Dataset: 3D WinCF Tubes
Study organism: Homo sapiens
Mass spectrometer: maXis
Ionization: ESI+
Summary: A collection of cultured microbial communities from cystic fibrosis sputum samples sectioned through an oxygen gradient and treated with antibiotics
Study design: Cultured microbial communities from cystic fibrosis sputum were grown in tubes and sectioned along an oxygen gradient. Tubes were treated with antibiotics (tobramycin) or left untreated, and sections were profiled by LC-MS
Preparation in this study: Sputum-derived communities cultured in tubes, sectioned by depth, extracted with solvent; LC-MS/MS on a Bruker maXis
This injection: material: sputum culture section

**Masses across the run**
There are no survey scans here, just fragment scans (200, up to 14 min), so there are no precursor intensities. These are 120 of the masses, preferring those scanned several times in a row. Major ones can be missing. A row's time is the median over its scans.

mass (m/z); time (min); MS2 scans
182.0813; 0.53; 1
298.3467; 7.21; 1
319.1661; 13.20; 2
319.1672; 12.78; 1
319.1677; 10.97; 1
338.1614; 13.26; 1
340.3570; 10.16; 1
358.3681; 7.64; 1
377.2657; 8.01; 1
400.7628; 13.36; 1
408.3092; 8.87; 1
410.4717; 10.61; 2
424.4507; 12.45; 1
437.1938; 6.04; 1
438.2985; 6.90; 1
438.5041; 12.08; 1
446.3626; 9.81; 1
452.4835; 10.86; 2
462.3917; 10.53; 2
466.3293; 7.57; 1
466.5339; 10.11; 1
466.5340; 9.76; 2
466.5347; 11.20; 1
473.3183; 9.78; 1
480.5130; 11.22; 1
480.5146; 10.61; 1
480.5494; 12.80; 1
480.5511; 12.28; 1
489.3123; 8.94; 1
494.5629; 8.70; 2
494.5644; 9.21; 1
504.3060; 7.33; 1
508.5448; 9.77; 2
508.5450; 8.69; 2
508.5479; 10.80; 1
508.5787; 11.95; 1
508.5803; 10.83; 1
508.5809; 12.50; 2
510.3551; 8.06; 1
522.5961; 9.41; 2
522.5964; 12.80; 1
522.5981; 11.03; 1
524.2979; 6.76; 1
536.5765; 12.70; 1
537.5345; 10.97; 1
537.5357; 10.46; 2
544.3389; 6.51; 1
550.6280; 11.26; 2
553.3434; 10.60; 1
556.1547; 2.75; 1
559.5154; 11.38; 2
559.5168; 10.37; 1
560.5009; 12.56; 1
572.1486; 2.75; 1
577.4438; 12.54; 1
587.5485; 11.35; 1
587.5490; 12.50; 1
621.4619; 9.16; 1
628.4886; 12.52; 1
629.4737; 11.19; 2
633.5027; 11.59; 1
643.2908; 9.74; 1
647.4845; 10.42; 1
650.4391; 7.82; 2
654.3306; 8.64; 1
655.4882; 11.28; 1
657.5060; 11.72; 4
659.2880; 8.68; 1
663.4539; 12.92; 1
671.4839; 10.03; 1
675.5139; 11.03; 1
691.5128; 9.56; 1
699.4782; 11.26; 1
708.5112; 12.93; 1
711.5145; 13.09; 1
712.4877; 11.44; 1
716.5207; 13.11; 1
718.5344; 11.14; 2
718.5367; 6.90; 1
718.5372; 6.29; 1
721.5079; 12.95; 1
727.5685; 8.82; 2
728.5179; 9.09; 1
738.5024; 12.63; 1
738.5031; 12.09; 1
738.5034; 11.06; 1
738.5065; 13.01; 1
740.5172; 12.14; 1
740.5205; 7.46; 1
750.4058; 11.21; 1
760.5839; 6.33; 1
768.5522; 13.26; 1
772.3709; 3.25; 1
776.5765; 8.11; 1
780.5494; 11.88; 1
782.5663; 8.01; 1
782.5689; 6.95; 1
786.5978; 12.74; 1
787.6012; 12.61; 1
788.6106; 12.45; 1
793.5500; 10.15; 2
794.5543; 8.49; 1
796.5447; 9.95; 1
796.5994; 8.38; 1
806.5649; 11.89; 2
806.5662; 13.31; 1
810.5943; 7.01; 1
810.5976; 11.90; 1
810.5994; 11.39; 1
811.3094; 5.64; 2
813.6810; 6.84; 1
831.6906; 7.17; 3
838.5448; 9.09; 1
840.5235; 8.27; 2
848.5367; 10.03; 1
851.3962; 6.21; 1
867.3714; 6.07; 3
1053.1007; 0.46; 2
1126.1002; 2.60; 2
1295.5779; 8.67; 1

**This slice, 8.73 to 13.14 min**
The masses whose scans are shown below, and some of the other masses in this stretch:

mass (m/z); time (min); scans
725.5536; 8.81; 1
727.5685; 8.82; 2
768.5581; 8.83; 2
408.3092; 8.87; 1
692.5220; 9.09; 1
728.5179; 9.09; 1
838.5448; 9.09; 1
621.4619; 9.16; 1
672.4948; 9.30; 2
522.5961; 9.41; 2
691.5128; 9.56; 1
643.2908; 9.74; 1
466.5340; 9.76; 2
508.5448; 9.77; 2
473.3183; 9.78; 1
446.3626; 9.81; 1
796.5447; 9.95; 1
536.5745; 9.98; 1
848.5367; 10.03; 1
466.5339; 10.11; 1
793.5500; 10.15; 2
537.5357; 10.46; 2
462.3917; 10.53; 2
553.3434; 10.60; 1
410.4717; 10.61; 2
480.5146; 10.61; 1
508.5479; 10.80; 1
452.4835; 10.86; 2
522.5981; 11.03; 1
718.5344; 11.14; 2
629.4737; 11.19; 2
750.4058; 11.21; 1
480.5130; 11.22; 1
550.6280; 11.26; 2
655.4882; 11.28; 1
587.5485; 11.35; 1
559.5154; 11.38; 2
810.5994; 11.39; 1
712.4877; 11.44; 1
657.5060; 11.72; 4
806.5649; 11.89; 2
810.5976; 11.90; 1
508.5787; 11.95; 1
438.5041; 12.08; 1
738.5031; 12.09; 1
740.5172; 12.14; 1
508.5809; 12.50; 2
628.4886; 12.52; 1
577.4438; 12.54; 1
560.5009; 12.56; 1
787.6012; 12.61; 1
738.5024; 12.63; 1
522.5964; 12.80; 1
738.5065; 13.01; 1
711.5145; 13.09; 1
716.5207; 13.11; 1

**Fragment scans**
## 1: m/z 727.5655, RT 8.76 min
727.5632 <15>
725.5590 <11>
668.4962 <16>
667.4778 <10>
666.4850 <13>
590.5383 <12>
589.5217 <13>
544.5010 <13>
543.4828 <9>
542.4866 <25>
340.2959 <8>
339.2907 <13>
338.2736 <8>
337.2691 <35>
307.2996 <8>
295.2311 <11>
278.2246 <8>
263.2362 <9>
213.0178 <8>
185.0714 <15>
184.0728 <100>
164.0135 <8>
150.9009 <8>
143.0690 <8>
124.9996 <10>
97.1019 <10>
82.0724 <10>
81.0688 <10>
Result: Ion formula probably C39H81N2NaO6P+. This spectrum alone may not be enough to confirm it. Estimated probability 0.61.
Peaks: m/z 668.4962 C36H72NNaO6P+ (loss of C3H9N); m/z 307.2996 C21H39O+; m/z 263.2362 C18H31O+; m/z 97.1019 C7H13+; m/z 81.0688 C6H9+

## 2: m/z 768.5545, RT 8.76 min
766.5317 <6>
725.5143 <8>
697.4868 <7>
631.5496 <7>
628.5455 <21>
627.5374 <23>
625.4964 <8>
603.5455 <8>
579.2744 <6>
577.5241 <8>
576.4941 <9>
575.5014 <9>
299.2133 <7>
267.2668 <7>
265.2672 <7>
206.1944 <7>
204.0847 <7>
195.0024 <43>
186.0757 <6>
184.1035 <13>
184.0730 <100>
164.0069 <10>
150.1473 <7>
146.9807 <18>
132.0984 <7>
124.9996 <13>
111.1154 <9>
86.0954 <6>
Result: Ion formula probably C43H79NO8P+. Estimated probability 0.74. Class: Glycerophospholipids.
Peaks: m/z 725.5143 C41H74O8P+ (loss of C2H5N); m/z 627.5374 C41H71O4+ (loss of C2H8NO4P); m/z 576.4941 C36H66NO4+ (loss of C7H13O4P); m/z 575.5014 C37H67O4+ (loss of C6H12NO4P); m/z 267.2668 C18H35O+; m/z 204.0847 C8H14NO5+; m/z 124.9996 C2H6O4P+; m/z 111.1154 C8H15+; m/z 86.0954 C5H12N+

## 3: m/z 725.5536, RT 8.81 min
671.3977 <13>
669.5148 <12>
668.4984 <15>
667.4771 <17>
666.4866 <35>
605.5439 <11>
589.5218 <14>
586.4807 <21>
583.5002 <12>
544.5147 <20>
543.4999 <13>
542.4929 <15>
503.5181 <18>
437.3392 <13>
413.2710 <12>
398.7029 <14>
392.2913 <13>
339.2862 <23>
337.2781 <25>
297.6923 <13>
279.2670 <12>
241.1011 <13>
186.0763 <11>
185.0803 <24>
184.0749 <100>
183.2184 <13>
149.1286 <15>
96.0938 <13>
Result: Tentatively the lipid SM 36:4;O2 (C41H77N2O6P, [M+H]+). This scan alone may not settle the call. Estimated probability 0.68.
Peaks: m/z 668.4984 C38H71NO6P+ (loss of C3H7N); m/z 667.4771 C37H68N2O6P+ (loss of C4H10); m/z 666.4866 C38H69NO6P+ (loss of C3H9N); m/z 542.4929 C36H64NO2+ (loss of C5H14NO4P); m/z 503.5181 C35H67O+; m/z 339.2862 C21H39O3+; m/z 279.2670 C19H35O+; m/z 241.1011 C19H13+; m/z 149.1286 C6H17N2O2+

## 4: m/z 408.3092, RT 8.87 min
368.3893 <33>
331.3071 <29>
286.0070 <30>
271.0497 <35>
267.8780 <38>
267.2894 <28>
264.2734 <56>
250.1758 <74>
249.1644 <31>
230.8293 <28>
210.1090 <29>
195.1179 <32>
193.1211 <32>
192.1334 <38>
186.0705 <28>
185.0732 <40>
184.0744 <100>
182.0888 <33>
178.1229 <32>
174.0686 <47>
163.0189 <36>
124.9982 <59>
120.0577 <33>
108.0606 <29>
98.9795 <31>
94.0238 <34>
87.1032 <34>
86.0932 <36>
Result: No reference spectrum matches. No formula scored well. Precursor loses C2H8NO4P to 267.2894.

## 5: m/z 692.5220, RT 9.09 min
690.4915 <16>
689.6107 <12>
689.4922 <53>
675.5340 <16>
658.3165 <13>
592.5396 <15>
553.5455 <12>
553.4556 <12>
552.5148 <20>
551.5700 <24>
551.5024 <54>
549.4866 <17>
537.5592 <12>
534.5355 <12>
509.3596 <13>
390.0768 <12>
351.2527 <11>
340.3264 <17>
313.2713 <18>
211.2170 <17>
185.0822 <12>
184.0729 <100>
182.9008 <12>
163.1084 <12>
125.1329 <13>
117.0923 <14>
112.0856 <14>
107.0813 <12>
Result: Ion formula probably C37H75NO8P+. Estimated probability 0.76. Class: Glycerophospholipids.
Peaks: m/z 592.5396 C34H75NO4P+ (loss of C3O4); m/z 553.4556 C30H66O6P+ (loss of C7H9NO2); m/z 551.5024 C35H67O4+ (loss of C2H8NO4P); m/z 549.4866 C35H65O4+; m/z 537.5592 C36H73O2+ (loss of CH2NO6P); m/z 509.3596 C26H54O7P+ (loss of C11H21NO); m/z 351.2527 C21H35O4+; m/z 313.2713 C19H37O3+; m/z 125.1329 C9H17+

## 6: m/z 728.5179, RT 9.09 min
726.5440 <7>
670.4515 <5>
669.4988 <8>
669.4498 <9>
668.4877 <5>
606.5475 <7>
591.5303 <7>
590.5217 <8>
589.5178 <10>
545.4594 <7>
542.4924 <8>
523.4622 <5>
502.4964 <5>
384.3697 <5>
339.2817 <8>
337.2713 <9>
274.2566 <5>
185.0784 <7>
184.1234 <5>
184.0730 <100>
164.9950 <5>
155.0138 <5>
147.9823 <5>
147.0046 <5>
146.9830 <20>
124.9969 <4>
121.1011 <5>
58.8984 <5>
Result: Probably PC 32:3, C40H74NO8P, as [M+H]+. Estimated probability 0.74.
Peaks: m/z 669.4498 C37H66O8P+ (loss of C3H9N); m/z 591.5303 C38H71O4+ (loss of C2H4NO4P); m/z 589.5178 C38H69O4+ (loss of C2H6NO4P); m/z 542.4924 C36H64NO2+ (loss of C4H11O6P); m/z 502.4964 C34H64NO+; m/z 337.2713 C21H37O3+; m/z 164.9950 C4H6O5P+; m/z 147.0046 CH8O6P+; m/z 146.9830 C4H4O4P+; m/z 121.1011 C9H13+

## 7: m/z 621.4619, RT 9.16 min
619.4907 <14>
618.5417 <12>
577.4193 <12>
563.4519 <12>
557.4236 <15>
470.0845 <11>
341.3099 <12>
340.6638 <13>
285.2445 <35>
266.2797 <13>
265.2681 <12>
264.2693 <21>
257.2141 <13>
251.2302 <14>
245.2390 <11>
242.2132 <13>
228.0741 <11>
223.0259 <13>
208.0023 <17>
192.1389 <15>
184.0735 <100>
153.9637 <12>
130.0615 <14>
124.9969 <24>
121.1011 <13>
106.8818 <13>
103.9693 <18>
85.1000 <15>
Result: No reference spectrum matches. No formula scored well. Low-mass fragments fit 121.1011 C9H13+, 85.1000 C6H13+.

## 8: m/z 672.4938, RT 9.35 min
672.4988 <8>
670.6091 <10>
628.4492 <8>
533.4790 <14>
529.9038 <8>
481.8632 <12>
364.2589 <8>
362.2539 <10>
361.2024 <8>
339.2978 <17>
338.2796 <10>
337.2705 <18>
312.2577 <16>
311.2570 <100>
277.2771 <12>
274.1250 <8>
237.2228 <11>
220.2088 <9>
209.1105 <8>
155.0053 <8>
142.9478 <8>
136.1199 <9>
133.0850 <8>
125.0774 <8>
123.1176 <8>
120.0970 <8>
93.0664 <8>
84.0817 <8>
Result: Tentatively the lipid PA O-34:4 (C37H67O7P, [M+NH4]+). Estimated probability 0.57.
Peaks: m/z 672.4988 C37H71NO7P+ precursor; m/z 364.2589 C18H39NO4P+; m/z 338.2796 C17H41NO3P+; m/z 337.2705 C21H37O3+; m/z 311.2570 C19H35O3+; m/z 123.1176 C9H15+

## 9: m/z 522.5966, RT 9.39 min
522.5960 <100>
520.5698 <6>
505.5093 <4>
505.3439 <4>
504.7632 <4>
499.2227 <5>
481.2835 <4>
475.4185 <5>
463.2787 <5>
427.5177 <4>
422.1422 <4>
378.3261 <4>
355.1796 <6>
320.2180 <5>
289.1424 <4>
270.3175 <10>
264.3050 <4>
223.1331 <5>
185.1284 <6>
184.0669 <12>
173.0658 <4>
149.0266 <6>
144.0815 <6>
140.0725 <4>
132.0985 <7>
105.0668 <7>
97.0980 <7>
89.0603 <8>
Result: Ion formula probably C36H76N+.

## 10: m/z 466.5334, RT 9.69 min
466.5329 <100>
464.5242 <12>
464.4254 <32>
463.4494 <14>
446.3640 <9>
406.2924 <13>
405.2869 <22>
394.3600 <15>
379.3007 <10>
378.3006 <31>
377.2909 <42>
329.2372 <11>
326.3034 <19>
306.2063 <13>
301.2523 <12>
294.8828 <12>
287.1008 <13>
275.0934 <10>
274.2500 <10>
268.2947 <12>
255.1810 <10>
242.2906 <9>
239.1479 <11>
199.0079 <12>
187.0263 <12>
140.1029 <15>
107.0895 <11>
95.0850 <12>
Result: Ion formula probably C32H68N+. This scan alone may not settle the call. Much of the strong signal is not assigned to this ion.

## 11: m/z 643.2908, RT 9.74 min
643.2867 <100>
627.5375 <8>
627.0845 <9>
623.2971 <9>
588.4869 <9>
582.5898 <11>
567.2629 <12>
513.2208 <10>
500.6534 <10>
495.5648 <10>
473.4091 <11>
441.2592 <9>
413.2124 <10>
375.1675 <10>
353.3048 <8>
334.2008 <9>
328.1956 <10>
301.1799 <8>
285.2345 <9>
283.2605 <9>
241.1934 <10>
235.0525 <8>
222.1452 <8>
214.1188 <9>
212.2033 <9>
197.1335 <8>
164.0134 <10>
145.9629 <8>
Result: Ion formula probably C33H50NaO7P2+. Another ion of the same compound would help confirm this.

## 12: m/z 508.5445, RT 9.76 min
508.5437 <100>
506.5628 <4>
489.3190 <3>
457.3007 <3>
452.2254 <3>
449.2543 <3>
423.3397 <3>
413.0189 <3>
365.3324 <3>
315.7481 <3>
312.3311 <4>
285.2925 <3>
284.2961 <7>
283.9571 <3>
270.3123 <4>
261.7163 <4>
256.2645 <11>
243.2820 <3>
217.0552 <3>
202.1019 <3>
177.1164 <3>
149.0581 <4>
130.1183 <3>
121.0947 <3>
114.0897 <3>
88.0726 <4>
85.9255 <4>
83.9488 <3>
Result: Ion formula probably C34H70NO+.

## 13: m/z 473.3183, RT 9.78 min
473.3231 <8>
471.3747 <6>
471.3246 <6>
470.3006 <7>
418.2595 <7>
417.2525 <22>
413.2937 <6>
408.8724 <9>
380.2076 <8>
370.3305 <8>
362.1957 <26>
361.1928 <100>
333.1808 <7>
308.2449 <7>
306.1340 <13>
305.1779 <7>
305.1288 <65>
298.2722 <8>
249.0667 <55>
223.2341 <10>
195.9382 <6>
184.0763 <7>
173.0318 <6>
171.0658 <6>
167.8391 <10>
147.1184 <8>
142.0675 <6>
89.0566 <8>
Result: Likely formula C29H45O3P ([M+H]+, ion C29H46O3P+). Estimated probability 0.89. Class: Benzene and substituted derivatives.
Candidates for C29H45O3P [M+H]+, with the chance of each: CC(C)(C)c1ccc(OP(C)(=O)Oc2ccc(C(C)(C)C)cc2C(C)(C)C)c(C(C)(C)C)c1 (25%); bis(2,4-ditert-butylphenyl) methyl phosphite, COP(Oc1ccc(C(C)(C)C)cc1C(C)(C)C)Oc1ccc(C(C)(C)C)cc1C(C)(C)C (14%); Cc1cc(C(C)(C)C)c(OP(O)Oc2ccc(C(C)(C)C)cc2C(C)(C)C)c(C(C)(C)C)c1 (11%); other (50%)
Peaks: m/z 417.2525 C25H38O3P+ (loss of C4H8); m/z 361.1928 C21H30O3P+ (loss of C8H16); m/z 305.1288 C17H22O3P+ (loss of C12H24); m/z 249.0667 C13H14O3P+

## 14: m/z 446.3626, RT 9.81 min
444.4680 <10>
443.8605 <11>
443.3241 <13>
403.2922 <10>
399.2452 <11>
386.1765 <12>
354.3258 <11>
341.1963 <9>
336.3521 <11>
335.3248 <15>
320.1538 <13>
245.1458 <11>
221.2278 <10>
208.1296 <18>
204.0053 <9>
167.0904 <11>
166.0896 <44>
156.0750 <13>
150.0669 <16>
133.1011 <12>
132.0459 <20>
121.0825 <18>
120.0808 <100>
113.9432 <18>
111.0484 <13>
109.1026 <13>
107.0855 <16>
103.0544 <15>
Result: Likely formula C28H47NO3 ([M+H]+, ion C28H48NO3+). Much of the strong signal is not assigned to this ion.

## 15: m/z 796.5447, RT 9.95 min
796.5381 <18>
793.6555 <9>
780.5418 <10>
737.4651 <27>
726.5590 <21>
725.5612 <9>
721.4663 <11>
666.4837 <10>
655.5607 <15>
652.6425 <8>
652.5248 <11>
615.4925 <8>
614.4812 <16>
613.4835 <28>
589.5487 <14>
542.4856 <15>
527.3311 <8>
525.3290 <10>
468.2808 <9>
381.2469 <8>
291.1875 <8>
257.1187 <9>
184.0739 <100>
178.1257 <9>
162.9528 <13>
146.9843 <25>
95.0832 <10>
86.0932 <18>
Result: Ion formula probably C42H80NNaO9P+. Estimated probability 0.57.
Peaks: m/z 796.5381 C42H80NNaO9P+ precursor; m/z 737.4651 C39H71NaO9P+ (loss of C3H9N); m/z 655.5607 C41H76NaO4+ (loss of CH4NO5P); m/z 527.3311 C25H52O9P+; m/z 468.2808 C23H44NNaO5P+; m/z 146.9843 C4H4O4P+

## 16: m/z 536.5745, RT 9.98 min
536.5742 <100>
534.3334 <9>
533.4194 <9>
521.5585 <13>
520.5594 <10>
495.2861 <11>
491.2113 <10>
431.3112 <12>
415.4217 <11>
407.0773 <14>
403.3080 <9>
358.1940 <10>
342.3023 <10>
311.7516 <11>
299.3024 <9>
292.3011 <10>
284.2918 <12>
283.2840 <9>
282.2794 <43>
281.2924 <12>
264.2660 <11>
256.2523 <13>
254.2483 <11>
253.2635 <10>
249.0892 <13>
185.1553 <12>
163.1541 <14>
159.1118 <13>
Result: Ion formula probably C36H74NO+. This scan alone may not settle the call.

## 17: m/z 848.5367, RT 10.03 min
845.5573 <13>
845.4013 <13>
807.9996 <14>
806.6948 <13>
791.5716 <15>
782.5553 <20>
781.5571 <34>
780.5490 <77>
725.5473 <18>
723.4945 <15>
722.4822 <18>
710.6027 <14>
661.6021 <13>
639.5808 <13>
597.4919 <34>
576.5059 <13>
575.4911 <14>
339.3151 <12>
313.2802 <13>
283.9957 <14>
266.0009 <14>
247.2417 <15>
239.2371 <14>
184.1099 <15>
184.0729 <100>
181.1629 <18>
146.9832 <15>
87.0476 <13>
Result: Ion formula probably C45H80NNaO10P+. Another ion of the same compound would help confirm this. Estimated probability 0.53.
Peaks: m/z 247.2417 C18H31+; m/z 239.2371 C16H31O+; m/z 146.9832 C4H4O4P+

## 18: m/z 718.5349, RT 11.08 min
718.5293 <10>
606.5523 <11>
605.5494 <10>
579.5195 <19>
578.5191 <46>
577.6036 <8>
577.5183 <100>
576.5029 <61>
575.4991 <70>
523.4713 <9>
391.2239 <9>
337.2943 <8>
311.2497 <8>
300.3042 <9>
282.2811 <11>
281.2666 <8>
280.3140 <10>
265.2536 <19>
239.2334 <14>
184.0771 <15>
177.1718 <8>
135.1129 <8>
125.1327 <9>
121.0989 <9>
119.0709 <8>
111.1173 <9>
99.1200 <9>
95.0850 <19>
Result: The ion is C39H77NO8P+. Estimated probability 0.93. Class: Glycerophospholipids.
Peaks: m/z 718.5293 C39H77NO8P+ precursor; m/z 577.5183 C37H69O4+ (loss of C2H8NO4P); m/z 575.4991 C37H67O4+; m/z 523.4713 C33H63O4+ (loss of C6H14NO4P); m/z 265.2536 C18H33O+; m/z 125.1327 C9H17+; m/z 119.0709 C5H11O3+; m/z 111.1173 C8H15+; m/z 95.0850 C7H11+

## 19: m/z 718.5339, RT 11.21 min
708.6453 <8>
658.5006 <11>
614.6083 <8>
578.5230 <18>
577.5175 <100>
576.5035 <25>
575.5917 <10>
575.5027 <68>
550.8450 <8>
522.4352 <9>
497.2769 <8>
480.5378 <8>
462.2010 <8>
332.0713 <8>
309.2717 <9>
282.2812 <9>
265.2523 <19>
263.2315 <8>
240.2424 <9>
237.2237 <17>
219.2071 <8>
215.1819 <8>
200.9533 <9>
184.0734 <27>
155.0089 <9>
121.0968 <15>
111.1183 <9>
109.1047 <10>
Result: The ion is C39H77NO8P+. Estimated probability 0.96. Class: Glycerophospholipids.
Peaks: m/z 577.5175 C37H69O4+ (loss of C2H8NO4P); m/z 575.5027 C37H67O4+; m/z 265.2523 C18H33O+; m/z 155.0089 C3H8O5P+

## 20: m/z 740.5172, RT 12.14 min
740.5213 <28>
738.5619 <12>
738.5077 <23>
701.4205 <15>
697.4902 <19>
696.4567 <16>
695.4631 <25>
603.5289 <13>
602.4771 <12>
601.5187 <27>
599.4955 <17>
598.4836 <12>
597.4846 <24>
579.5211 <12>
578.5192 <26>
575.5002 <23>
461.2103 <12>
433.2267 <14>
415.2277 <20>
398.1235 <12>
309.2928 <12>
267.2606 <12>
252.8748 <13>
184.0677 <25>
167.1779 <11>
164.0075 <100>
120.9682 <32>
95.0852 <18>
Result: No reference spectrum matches. No formula scored well. Precursor loses C2H8NO4P to 599.4955. Low-mass fragments fit 167.1779 C12H23+, 95.0852 C7H11+.

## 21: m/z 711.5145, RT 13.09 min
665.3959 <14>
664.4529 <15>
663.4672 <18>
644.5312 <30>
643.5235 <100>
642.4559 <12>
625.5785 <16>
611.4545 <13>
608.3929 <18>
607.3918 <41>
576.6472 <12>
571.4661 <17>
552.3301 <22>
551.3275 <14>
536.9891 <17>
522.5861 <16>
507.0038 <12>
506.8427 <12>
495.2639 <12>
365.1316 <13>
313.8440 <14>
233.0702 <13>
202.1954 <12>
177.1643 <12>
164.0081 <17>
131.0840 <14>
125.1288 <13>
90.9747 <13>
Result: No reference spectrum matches. No formula scored well.

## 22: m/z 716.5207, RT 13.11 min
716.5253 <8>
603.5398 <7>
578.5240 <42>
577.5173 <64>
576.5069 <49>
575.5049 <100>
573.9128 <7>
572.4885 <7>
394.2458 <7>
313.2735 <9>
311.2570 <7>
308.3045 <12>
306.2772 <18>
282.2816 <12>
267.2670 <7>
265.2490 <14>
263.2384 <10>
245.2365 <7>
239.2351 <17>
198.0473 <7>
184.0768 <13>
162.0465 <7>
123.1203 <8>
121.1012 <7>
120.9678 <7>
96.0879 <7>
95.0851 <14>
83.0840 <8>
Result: The ion is C39H75NO8P+. Estimated probability 0.99. Class: Glycerophospholipids.
Peaks: m/z 716.5253 C39H75NO8P+ precursor; m/z 577.5173 C37H69O4+ (loss of C2H6NO4P); m/z 575.5049 C37H67O4+ (loss of C2H8NO4P); m/z 313.2735 C19H37O3+; m/z 311.2570 C19H35O3+; m/z 306.2772 C20H36NO+; m/z 267.2670 C18H35O+; m/z 263.2384 C18H31O+; m/z 239.2351 C16H31O+; m/z 121.1012 C9H13+; m/z 120.9678 C2H2O4P+; m/z 95.0851 C7H11+; m/z 83.0840 C6H11+

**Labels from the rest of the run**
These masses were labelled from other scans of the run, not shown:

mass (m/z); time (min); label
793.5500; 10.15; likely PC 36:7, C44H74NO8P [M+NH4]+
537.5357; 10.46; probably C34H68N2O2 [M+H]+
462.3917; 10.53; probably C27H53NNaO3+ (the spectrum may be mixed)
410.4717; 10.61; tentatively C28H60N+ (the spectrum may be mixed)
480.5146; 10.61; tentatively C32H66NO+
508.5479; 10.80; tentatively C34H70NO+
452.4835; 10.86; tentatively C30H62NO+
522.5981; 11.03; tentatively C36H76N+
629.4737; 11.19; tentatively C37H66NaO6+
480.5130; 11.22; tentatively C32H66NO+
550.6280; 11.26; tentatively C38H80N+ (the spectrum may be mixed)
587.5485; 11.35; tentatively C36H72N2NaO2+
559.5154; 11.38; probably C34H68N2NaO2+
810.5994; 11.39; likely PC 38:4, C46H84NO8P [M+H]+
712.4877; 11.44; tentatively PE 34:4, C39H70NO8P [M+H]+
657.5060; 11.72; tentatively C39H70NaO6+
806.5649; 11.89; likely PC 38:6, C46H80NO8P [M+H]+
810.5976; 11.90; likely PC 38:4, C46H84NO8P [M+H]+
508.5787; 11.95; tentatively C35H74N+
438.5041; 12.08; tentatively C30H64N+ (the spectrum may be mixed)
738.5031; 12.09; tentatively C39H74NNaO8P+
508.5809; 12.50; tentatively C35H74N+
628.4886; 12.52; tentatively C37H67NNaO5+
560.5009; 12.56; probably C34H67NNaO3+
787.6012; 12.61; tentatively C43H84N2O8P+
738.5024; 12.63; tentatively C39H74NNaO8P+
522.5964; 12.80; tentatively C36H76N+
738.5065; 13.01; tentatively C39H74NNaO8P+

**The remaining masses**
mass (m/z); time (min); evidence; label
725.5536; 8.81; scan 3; tentatively SM 36:4;O2, C41H77N2O6P [M+H]+
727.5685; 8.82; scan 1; tentatively C39H81N2NaO6P+
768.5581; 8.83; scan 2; tentatively C43H79NO8P+
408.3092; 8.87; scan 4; unknown
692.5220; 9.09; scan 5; tentatively C37H75NO8P+
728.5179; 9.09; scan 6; likely PC 32:3, C40H74NO8P [M+H]+
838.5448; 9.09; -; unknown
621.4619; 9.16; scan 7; unknown
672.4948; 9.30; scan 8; tentatively PA O-34:4, C37H67O7P [M+NH4]+
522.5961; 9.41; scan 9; tentatively C36H76N+
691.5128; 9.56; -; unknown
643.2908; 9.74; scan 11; tentatively C33H50NaO7P2+
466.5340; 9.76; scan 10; tentatively C32H68N+ (the spectrum may be mixed)
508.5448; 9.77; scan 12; tentatively C34H70NO+
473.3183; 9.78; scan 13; probably C29H45O3P [M+H]+
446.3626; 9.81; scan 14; probably C28H47NO3 [M+H]+ (the spectrum may be mixed)
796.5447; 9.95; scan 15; tentatively C42H80NNaO9P+
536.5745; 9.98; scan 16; tentatively C36H74NO+
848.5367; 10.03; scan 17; tentatively C45H80NNaO10P+
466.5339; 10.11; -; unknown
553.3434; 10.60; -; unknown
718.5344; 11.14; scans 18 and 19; C39H77NO8P+
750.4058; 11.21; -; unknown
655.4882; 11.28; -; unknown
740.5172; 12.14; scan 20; unknown
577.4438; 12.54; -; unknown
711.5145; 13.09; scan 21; unknown
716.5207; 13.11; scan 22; C39H75NO8P+